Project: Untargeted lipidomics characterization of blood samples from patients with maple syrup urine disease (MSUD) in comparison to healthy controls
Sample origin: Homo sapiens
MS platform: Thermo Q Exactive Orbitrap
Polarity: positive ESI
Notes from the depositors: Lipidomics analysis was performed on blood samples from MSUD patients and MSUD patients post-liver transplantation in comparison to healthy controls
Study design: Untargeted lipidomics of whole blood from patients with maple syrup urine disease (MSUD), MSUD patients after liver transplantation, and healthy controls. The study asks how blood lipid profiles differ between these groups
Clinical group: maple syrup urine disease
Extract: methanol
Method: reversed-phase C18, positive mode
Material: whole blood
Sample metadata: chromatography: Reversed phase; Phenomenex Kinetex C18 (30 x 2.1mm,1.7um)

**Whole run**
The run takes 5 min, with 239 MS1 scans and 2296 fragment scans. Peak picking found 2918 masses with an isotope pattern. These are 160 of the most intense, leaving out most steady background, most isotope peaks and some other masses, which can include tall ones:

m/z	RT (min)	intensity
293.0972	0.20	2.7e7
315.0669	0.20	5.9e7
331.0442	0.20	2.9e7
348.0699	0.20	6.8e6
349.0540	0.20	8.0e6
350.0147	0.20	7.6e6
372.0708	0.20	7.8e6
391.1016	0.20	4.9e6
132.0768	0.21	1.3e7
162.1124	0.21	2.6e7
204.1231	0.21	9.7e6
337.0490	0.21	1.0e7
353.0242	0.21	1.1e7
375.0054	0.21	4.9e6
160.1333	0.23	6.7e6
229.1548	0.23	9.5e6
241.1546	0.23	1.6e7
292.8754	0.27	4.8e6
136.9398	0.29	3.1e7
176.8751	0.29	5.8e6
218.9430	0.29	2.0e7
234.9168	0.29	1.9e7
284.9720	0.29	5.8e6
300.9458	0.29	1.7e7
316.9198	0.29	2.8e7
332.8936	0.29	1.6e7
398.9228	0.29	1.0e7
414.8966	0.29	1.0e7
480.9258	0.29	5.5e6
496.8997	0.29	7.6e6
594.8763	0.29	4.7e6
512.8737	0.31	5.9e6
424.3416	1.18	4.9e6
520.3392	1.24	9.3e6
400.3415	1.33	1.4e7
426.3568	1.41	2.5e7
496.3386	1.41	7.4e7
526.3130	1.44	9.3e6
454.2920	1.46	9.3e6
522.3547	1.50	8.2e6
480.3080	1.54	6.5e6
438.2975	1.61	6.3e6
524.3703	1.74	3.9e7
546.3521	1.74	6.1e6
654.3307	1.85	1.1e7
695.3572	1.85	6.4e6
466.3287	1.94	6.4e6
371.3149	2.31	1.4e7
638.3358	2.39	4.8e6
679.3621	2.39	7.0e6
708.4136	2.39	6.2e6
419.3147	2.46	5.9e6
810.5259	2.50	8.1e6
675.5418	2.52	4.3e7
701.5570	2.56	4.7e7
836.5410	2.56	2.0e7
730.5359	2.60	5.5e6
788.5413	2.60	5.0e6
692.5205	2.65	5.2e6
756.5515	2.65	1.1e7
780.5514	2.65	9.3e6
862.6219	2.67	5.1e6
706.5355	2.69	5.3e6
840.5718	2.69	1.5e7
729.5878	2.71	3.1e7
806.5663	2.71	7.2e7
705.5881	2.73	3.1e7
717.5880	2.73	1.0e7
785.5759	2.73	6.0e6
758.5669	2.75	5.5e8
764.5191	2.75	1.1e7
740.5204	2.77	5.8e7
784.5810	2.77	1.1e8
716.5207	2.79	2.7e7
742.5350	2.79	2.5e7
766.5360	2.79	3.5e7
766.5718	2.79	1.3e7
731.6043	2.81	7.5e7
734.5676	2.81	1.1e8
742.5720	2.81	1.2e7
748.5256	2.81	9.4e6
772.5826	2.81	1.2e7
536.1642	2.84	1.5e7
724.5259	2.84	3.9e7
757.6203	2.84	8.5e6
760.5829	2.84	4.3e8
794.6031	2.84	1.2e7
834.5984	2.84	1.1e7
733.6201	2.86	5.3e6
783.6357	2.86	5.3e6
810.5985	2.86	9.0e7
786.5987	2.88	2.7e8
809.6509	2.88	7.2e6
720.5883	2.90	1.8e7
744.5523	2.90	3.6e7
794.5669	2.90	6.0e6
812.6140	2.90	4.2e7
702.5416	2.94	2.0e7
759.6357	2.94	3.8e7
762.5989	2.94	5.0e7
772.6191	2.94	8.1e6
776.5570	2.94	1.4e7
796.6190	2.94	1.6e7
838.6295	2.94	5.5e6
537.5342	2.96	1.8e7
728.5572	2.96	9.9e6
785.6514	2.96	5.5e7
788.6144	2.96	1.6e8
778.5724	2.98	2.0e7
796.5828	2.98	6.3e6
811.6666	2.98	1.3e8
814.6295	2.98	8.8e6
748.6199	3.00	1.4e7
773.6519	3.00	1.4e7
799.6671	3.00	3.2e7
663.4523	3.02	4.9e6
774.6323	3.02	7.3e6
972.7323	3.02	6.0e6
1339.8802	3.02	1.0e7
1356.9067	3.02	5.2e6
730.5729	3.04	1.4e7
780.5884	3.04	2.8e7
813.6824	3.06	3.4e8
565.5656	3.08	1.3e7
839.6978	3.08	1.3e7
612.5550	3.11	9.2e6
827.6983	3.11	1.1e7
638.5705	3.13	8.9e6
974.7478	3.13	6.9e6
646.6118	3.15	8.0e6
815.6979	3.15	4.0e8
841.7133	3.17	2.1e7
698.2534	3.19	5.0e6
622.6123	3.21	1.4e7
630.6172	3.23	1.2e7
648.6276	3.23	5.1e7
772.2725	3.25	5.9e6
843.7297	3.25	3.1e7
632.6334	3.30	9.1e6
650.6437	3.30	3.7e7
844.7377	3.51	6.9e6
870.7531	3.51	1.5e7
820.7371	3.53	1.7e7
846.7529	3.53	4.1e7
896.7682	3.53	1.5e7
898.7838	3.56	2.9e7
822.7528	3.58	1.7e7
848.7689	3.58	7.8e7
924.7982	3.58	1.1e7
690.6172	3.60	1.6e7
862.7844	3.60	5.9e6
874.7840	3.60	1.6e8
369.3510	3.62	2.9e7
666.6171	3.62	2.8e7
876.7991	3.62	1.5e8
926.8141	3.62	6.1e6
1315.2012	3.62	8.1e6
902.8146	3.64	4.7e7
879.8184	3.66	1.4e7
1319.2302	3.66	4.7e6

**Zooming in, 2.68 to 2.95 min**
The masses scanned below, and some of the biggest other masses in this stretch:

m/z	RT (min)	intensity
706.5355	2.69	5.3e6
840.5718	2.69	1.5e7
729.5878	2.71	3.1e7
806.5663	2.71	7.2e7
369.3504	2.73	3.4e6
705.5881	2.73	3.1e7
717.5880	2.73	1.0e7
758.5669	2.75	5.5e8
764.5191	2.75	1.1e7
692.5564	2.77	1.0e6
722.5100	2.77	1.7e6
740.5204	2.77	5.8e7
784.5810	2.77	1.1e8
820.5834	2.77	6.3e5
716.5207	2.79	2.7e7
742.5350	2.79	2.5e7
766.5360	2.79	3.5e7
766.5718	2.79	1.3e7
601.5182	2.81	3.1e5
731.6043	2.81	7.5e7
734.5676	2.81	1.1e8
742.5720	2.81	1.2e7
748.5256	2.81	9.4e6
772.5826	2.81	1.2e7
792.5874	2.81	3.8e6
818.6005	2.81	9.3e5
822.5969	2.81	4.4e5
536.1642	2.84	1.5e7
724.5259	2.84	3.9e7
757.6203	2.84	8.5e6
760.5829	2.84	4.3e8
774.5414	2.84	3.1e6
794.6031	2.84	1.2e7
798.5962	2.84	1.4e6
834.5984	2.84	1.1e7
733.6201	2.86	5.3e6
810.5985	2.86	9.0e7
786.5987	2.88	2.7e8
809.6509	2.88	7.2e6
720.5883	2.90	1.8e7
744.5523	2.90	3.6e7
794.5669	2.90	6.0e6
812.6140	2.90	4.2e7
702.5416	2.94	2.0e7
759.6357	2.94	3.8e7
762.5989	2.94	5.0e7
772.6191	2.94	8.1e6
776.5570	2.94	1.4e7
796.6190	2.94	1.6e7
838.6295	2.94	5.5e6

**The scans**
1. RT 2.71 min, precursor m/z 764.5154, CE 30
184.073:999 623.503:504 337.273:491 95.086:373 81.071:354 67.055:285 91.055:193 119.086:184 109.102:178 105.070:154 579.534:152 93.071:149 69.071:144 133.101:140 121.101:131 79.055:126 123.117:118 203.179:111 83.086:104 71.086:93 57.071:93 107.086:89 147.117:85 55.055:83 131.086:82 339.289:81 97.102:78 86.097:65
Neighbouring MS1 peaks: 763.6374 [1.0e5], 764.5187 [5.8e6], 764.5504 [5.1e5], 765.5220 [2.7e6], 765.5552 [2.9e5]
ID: Ion formula C43H75NO8P+; adduct and structure open. Estimated probability 1.00. Likely class: Glycerophospholipids.
Peak assignments:
- 579.534: C37H71O4+
- 339.289: C21H39O3+
- 203.179: C15H23+
- 184.073: C5H15NO4P+
- 147.117: C11H15+
- 133.101: C10H13+
- 131.086: C10H11+
- 123.117: C9H15+
- 121.101: C9H13+
- 119.086: C9H11+
- 109.102: C8H13+
- 107.086: C8H11+
- 105.070: C8H9+
- 97.102: C7H13+
- 95.086: C7H11+
- 93.071: C7H9+
- 91.055: C7H7+
- 86.097: C5H12N+
- 83.086: C6H11+
- 81.071: C6H9+
- 79.055: C6H7+
- 71.086: C5H11+
- 69.071: C5H9+
- 67.055: C5H7+
- 57.071: C4H9+
- 55.055: C4H7+

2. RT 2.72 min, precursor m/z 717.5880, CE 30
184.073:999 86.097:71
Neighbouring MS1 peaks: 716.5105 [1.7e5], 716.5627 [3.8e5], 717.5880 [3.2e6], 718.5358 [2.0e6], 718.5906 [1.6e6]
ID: Lipid: SM 35:1;O2 (C40H81N2O6P, [M+H]+).
Peak assignments:
- 86.097: C5H12N+

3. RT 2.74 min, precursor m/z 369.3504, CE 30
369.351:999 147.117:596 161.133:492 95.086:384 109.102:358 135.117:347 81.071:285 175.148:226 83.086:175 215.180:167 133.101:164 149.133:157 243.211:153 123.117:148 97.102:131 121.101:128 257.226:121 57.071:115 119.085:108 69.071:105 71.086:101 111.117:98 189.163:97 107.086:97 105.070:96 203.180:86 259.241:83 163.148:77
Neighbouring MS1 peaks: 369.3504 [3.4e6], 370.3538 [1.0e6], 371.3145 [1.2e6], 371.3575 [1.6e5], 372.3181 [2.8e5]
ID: Ion formula C27H45+; adduct and structure open. Estimated probability 1.00. Likely class: Steroids and steroid derivatives.
Peak assignments:
- 369.351: C27H45+ precursor
- 257.226: C19H29+
- 243.211: C18H27+
- 215.180: C16H23+
- 203.180: C15H23+
- 175.148: C13H19+
- 161.133: C12H17+
- 149.133: C11H17+
- 147.117: C11H15+
- 135.117: C10H15+
- 133.101: C10H13+
- 123.117: C9H15+
- 121.101: C9H13+
- 119.085: C9H11+
- 111.117: C8H15+
- 109.102: C8H13+
- 107.086: C8H11+
- 105.070: C8H9+
- 97.102: C7H13+
- 95.086: C7H11+
- 83.086: C6H11+
- 81.071: C6H9+
- 71.086: C5H11+
- 69.071: C5H9+
- 57.071: C4H9+

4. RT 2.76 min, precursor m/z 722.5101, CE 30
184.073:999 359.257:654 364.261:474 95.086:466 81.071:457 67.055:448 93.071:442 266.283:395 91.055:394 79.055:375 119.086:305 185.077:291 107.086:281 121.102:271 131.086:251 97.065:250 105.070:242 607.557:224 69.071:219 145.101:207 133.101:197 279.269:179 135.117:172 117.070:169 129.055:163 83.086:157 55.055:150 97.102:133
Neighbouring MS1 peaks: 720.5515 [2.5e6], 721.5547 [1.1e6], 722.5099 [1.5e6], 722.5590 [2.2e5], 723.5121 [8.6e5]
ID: Ion formula C41H73NO7P+; adduct and structure open. Estimated probability 0.98. Likely class: Glycerophospholipids.
Peak assignments:
- 364.261: C18H39NO4P+
- 279.269: C19H35O+
- 184.073: C5H15NO4P+
- 135.117: C10H15+
- 133.101: C10H13+
- 131.086: C10H11+
- 129.055: C6H9O3+
- 121.102: C9H13+
- 119.086: C9H11+
- 117.070: C9H9+
- 107.086: C8H11+
- 105.070: C8H9+
- 97.102: C7H13+
- 97.065: C6H9O+
- 95.086: C7H11+
- 93.071: C7H9+
- 91.055: C7H7+
- 83.086: C6H11+
- 81.071: C6H9+
- 79.055: C6H7+
- 69.071: C5H9+
- 67.055: C5H7+
- 55.055: C4H7+

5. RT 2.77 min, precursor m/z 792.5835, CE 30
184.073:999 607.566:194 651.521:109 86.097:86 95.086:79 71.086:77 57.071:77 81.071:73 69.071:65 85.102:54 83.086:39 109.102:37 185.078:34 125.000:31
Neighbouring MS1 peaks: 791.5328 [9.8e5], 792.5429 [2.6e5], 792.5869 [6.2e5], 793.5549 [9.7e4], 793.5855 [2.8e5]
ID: Probably PC O-38:6, C46H82NO7P, as [M+H]+. Estimated probability 0.81.
Peak assignments:
- 607.566: C39H75O4+
- 184.073: C5H15NO4P+
- 95.086: C7H11+
- 86.097: C5H12N+
- 85.102: C6H13+
- 81.071: C6H9+
- 71.086: C5H11+
- 69.071: C5H9+
- 57.071: C4H9+

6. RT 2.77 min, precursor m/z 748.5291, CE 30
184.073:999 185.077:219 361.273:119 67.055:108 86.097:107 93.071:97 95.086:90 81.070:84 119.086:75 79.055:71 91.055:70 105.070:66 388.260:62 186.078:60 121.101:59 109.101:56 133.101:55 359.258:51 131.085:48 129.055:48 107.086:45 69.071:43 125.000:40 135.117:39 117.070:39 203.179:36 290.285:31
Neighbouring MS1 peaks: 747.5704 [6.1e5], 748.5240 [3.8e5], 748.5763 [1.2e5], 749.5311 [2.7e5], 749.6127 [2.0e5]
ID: Ion formula C43H75NO7P+; adduct and structure open. Estimated probability 0.96. Likely class: Glycerophospholipids.
Peak assignments:
- 359.258: C23H35O3+
- 184.073: C5H15NO4P+
- 133.101: C10H13+
- 131.085: C10H11+
- 129.055: C6H9O3+
- 125.000: C2H6O4P+
- 121.101: C9H13+
- 119.086: C9H11+
- 109.101: C8H13+
- 107.086: C8H11+
- 105.070: C8H9+
- 95.086: C7H11+
- 93.071: C7H9+
- 91.055: C7H7+
- 86.097: C5H12N+
- 81.070: C6H9+
- 79.055: C6H7+
- 69.071: C5H9+
- 67.055: C5H7+

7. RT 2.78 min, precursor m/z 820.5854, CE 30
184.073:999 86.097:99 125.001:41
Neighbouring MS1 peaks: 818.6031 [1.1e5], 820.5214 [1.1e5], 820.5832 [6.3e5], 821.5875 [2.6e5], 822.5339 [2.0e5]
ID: Ion formula C47H83NO8P+; adduct and structure open. Estimated probability 0.99. Likely class: Glycerophospholipids.
Peak assignments:
- 184.073: C5H15NO4P+
- 125.001: C2H6O4P+
- 86.097: C5H12N+

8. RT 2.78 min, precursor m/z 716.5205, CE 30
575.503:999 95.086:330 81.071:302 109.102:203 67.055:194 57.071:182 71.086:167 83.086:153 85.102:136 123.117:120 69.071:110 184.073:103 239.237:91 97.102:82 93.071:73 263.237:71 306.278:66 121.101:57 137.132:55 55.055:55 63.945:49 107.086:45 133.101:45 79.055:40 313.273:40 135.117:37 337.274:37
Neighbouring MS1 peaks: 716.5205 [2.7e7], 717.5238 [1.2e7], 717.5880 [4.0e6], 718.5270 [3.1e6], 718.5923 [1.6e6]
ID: Ion formula C39H75NO8P+; adduct and structure open. Estimated probability 1.00. Likely class: Glycerophospholipids.
Peak assignments:
- 575.503: C37H67O4+
- 263.237: C18H31O+
- 239.237: C16H31O+
- 184.073: C5H15NO4P+
- 137.132: C10H17+
- 133.101: C10H13+
- 123.117: C9H15+
- 121.101: C9H13+
- 109.102: C8H13+
- 107.086: C8H11+
- 97.102: C7H13+
- 95.086: C7H11+
- 93.071: C7H9+
- 85.102: C6H13+
- 83.086: C6H11+
- 81.071: C6H9+
- 79.055: C6H7+
- 71.086: C5H11+
- 69.071: C5H9+
- 67.055: C5H7+
- 57.071: C4H9+
- 55.055: C4H7+

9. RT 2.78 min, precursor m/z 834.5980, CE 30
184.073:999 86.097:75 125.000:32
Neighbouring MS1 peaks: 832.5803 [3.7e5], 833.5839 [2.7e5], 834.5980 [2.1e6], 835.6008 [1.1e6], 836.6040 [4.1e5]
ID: [M+H]+ of PC 40:6, C48H84NO8P. Estimated probability 0.98.
Peak assignments:
- 184.073: C5H15NO4P+
- 86.097: C5H12N+

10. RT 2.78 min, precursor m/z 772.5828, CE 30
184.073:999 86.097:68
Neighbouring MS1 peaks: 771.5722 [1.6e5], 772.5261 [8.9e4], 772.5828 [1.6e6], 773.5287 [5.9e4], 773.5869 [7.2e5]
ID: Ion C43H83NO8P+, likely [M+H]+ of C43H82NO8P; structure open. Estimated probability 0.99. Likely class: Glycerophospholipids.
Peak assignments:
- 184.073: C5H15NO4P+
- 86.097: C5H12N+

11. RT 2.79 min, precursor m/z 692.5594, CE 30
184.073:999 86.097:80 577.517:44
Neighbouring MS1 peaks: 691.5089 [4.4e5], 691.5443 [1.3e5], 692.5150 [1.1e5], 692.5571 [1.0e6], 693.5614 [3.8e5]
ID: ether phosphatidylcholine; PC O-30:0; C38H78NO7P; [M+H]+. Only the total of carbons and double bonds is known.
Peak assignments:
- 184.073: C5H15NO4P+
- 86.097: C5H12N+

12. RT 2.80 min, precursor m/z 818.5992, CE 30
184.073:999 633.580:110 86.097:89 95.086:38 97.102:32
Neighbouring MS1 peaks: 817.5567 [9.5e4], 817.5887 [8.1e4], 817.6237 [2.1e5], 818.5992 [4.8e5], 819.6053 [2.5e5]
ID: Ion C48H85NO7P+, likely [M+H]+ of C48H84NO7P; structure open. Estimated probability 0.87. Likely class: Glycerophospholipids.
Peak assignments:
- 184.073: C5H15NO4P+
- 86.097: C5H12N+

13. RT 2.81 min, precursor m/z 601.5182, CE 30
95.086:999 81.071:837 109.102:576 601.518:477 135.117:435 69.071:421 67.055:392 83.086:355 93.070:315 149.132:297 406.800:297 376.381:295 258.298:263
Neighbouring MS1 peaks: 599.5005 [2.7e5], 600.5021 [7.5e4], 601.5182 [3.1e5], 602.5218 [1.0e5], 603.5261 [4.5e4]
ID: Tentative composition C39H69O4+.
Peak assignments:
- 601.518: C39H69O4+ precursor
- 135.117: C10H15+
- 109.102: C8H13+
- 95.086: C7H11+
- 93.070: C7H9+
- 83.086: C6H11+
- 81.071: C6H9+
- 69.071: C5H9+
- 67.055: C5H7+

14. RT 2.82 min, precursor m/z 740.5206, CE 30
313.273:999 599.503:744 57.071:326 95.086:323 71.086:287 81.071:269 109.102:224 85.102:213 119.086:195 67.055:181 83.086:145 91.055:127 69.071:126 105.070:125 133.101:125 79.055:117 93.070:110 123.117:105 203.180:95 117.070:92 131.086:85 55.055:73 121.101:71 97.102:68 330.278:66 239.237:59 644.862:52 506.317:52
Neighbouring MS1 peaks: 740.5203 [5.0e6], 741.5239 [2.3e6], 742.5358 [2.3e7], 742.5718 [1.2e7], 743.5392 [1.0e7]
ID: [M+H]+ of PE 36:4, C41H74NO8P (rule-based lipid annotation).
Peak assignments:
- 599.503: C39H67O4+
- 203.180: C15H23+
- 133.101: C10H13+
- 131.086: C10H11+
- 123.117: C9H15+
- 121.101: C9H13+
- 119.086: C9H11+
- 117.070: C9H9+
- 109.102: C8H13+
- 105.070: C8H9+
- 97.102: C7H13+
- 95.086: C7H11+
- 93.070: C7H9+
- 91.055: C7H7+
- 85.102: C6H13+
- 83.086: C6H11+
- 81.071: C6H9+
- 79.055: C6H7+
- 71.086: C5H11+
- 69.071: C5H9+
- 67.055: C5H7+
- 57.071: C4H9+
- 55.055: C4H7+

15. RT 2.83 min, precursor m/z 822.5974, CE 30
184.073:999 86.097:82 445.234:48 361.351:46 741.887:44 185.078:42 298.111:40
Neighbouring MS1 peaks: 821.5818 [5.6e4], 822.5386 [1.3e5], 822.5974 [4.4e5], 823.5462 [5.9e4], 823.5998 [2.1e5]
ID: Ion formula C47H85NO8P+; adduct and structure open. Estimated probability 0.99. Likely class: Glycerophospholipids.
Peak assignments:
- 184.073: C5H15NO4P+
- 86.097: C5H12N+

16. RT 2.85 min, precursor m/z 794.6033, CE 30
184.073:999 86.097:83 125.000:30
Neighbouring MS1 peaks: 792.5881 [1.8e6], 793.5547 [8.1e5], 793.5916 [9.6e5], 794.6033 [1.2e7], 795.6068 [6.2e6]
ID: ether phosphatidylcholine; PC O-38:5; C46H84NO7P; [M+H]+.
Peak assignments:
- 184.073: C5H15NO4P+
- 86.097: C5H12N+

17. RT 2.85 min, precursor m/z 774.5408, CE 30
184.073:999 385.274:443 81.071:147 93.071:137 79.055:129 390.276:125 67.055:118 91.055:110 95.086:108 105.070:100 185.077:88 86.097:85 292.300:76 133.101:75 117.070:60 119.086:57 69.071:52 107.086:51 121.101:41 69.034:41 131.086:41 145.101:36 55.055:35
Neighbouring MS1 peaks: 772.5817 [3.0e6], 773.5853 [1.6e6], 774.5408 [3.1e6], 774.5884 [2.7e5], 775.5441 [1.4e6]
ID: Ion formula C45H77NO7P+; adduct and structure open. Estimated probability 0.94. Likely class: Glycerophospholipids.
Peak assignments:
- 292.300: C20H38N+
- 184.073: C5H15NO4P+
- 133.101: C10H13+
- 131.086: C10H11+
- 121.101: C9H13+
- 119.086: C9H11+
- 117.070: C9H9+
- 107.086: C8H11+
- 105.070: C8H9+
- 95.086: C7H11+
- 93.071: C7H9+
- 91.055: C7H7+
- 86.097: C5H12N+
- 81.071: C6H9+
- 79.055: C6H7+
- 69.071: C5H9+
- 69.034: C4H5O+
- 67.055: C5H7+

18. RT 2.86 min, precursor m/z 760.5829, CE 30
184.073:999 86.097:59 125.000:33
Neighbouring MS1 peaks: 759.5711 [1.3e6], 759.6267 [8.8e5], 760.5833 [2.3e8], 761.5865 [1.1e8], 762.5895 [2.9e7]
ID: Ion C42H83NO8P+, likely [M+H]+ of C42H82NO8P; structure open. Estimated probability 0.94. Likely class: Glycerophospholipids.
Peak assignments:
- 184.073: C5H15NO4P+
- 86.097: C5H12N+

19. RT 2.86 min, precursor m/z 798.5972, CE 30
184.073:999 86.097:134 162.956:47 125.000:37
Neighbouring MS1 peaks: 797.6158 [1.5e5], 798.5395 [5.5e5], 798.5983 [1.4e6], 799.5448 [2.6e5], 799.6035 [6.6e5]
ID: Tentative composition C45H85NO8P+. Estimated probability 0.89. Likely class: Glycerophospholipids.
Peak assignments:
- 184.073: C5H15NO4P+
- 86.097: C5H12N+

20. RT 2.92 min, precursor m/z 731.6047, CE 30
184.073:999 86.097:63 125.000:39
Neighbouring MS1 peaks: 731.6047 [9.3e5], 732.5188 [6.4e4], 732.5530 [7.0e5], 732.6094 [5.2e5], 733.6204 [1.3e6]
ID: Level 3: SM 36:1;O2 | C41H83N2O6P | [M+H]+.
Peak assignments:
- 184.073: C5H15NO4P+
- 86.097: C5H12N+

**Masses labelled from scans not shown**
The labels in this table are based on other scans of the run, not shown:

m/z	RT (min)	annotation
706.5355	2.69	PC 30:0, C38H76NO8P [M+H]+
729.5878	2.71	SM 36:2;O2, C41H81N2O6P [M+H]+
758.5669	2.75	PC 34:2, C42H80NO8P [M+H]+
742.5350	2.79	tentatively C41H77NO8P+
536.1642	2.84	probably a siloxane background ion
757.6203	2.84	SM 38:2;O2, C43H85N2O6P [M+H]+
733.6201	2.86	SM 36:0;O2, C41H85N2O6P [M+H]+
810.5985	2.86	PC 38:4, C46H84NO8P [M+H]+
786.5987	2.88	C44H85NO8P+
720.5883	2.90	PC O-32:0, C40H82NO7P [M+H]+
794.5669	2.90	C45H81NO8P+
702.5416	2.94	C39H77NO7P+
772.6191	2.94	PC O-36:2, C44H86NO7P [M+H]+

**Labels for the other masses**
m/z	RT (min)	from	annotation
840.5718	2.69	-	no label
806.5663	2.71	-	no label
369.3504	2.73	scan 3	C27H45+
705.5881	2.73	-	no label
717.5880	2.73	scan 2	SM 35:1;O2, C40H81N2O6P [M+H]+
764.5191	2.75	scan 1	C43H75NO8P+
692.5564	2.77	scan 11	PC O-30:0, C38H78NO7P [M+H]+
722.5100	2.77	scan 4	C41H73NO7P+
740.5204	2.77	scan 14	PE 36:4, C41H74NO8P [M+H]+
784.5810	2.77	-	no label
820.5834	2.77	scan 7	C47H83NO8P+
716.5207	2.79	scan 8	C39H75NO8P+
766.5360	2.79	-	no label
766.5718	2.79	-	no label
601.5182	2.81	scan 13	tentatively C39H69O4+
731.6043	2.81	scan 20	SM 36:1;O2, C41H83N2O6P [M+H]+
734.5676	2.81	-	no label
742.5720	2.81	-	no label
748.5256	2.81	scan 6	C43H75NO7P+
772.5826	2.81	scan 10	probably C43H82NO8P [M+H]+
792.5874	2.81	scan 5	likely PC O-38:6, C46H82NO7P [M+H]+
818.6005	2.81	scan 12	probably C48H84NO7P [M+H]+
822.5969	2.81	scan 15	C47H85NO8P+
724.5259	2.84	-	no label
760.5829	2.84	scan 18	probably C42H82NO8P [M+H]+
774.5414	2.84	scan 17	C45H77NO7P+
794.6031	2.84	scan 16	PC O-38:5, C46H84NO7P [M+H]+
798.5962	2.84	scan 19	tentatively C45H85NO8P+
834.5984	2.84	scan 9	PC 40:6, C48H84NO8P [M+H]+
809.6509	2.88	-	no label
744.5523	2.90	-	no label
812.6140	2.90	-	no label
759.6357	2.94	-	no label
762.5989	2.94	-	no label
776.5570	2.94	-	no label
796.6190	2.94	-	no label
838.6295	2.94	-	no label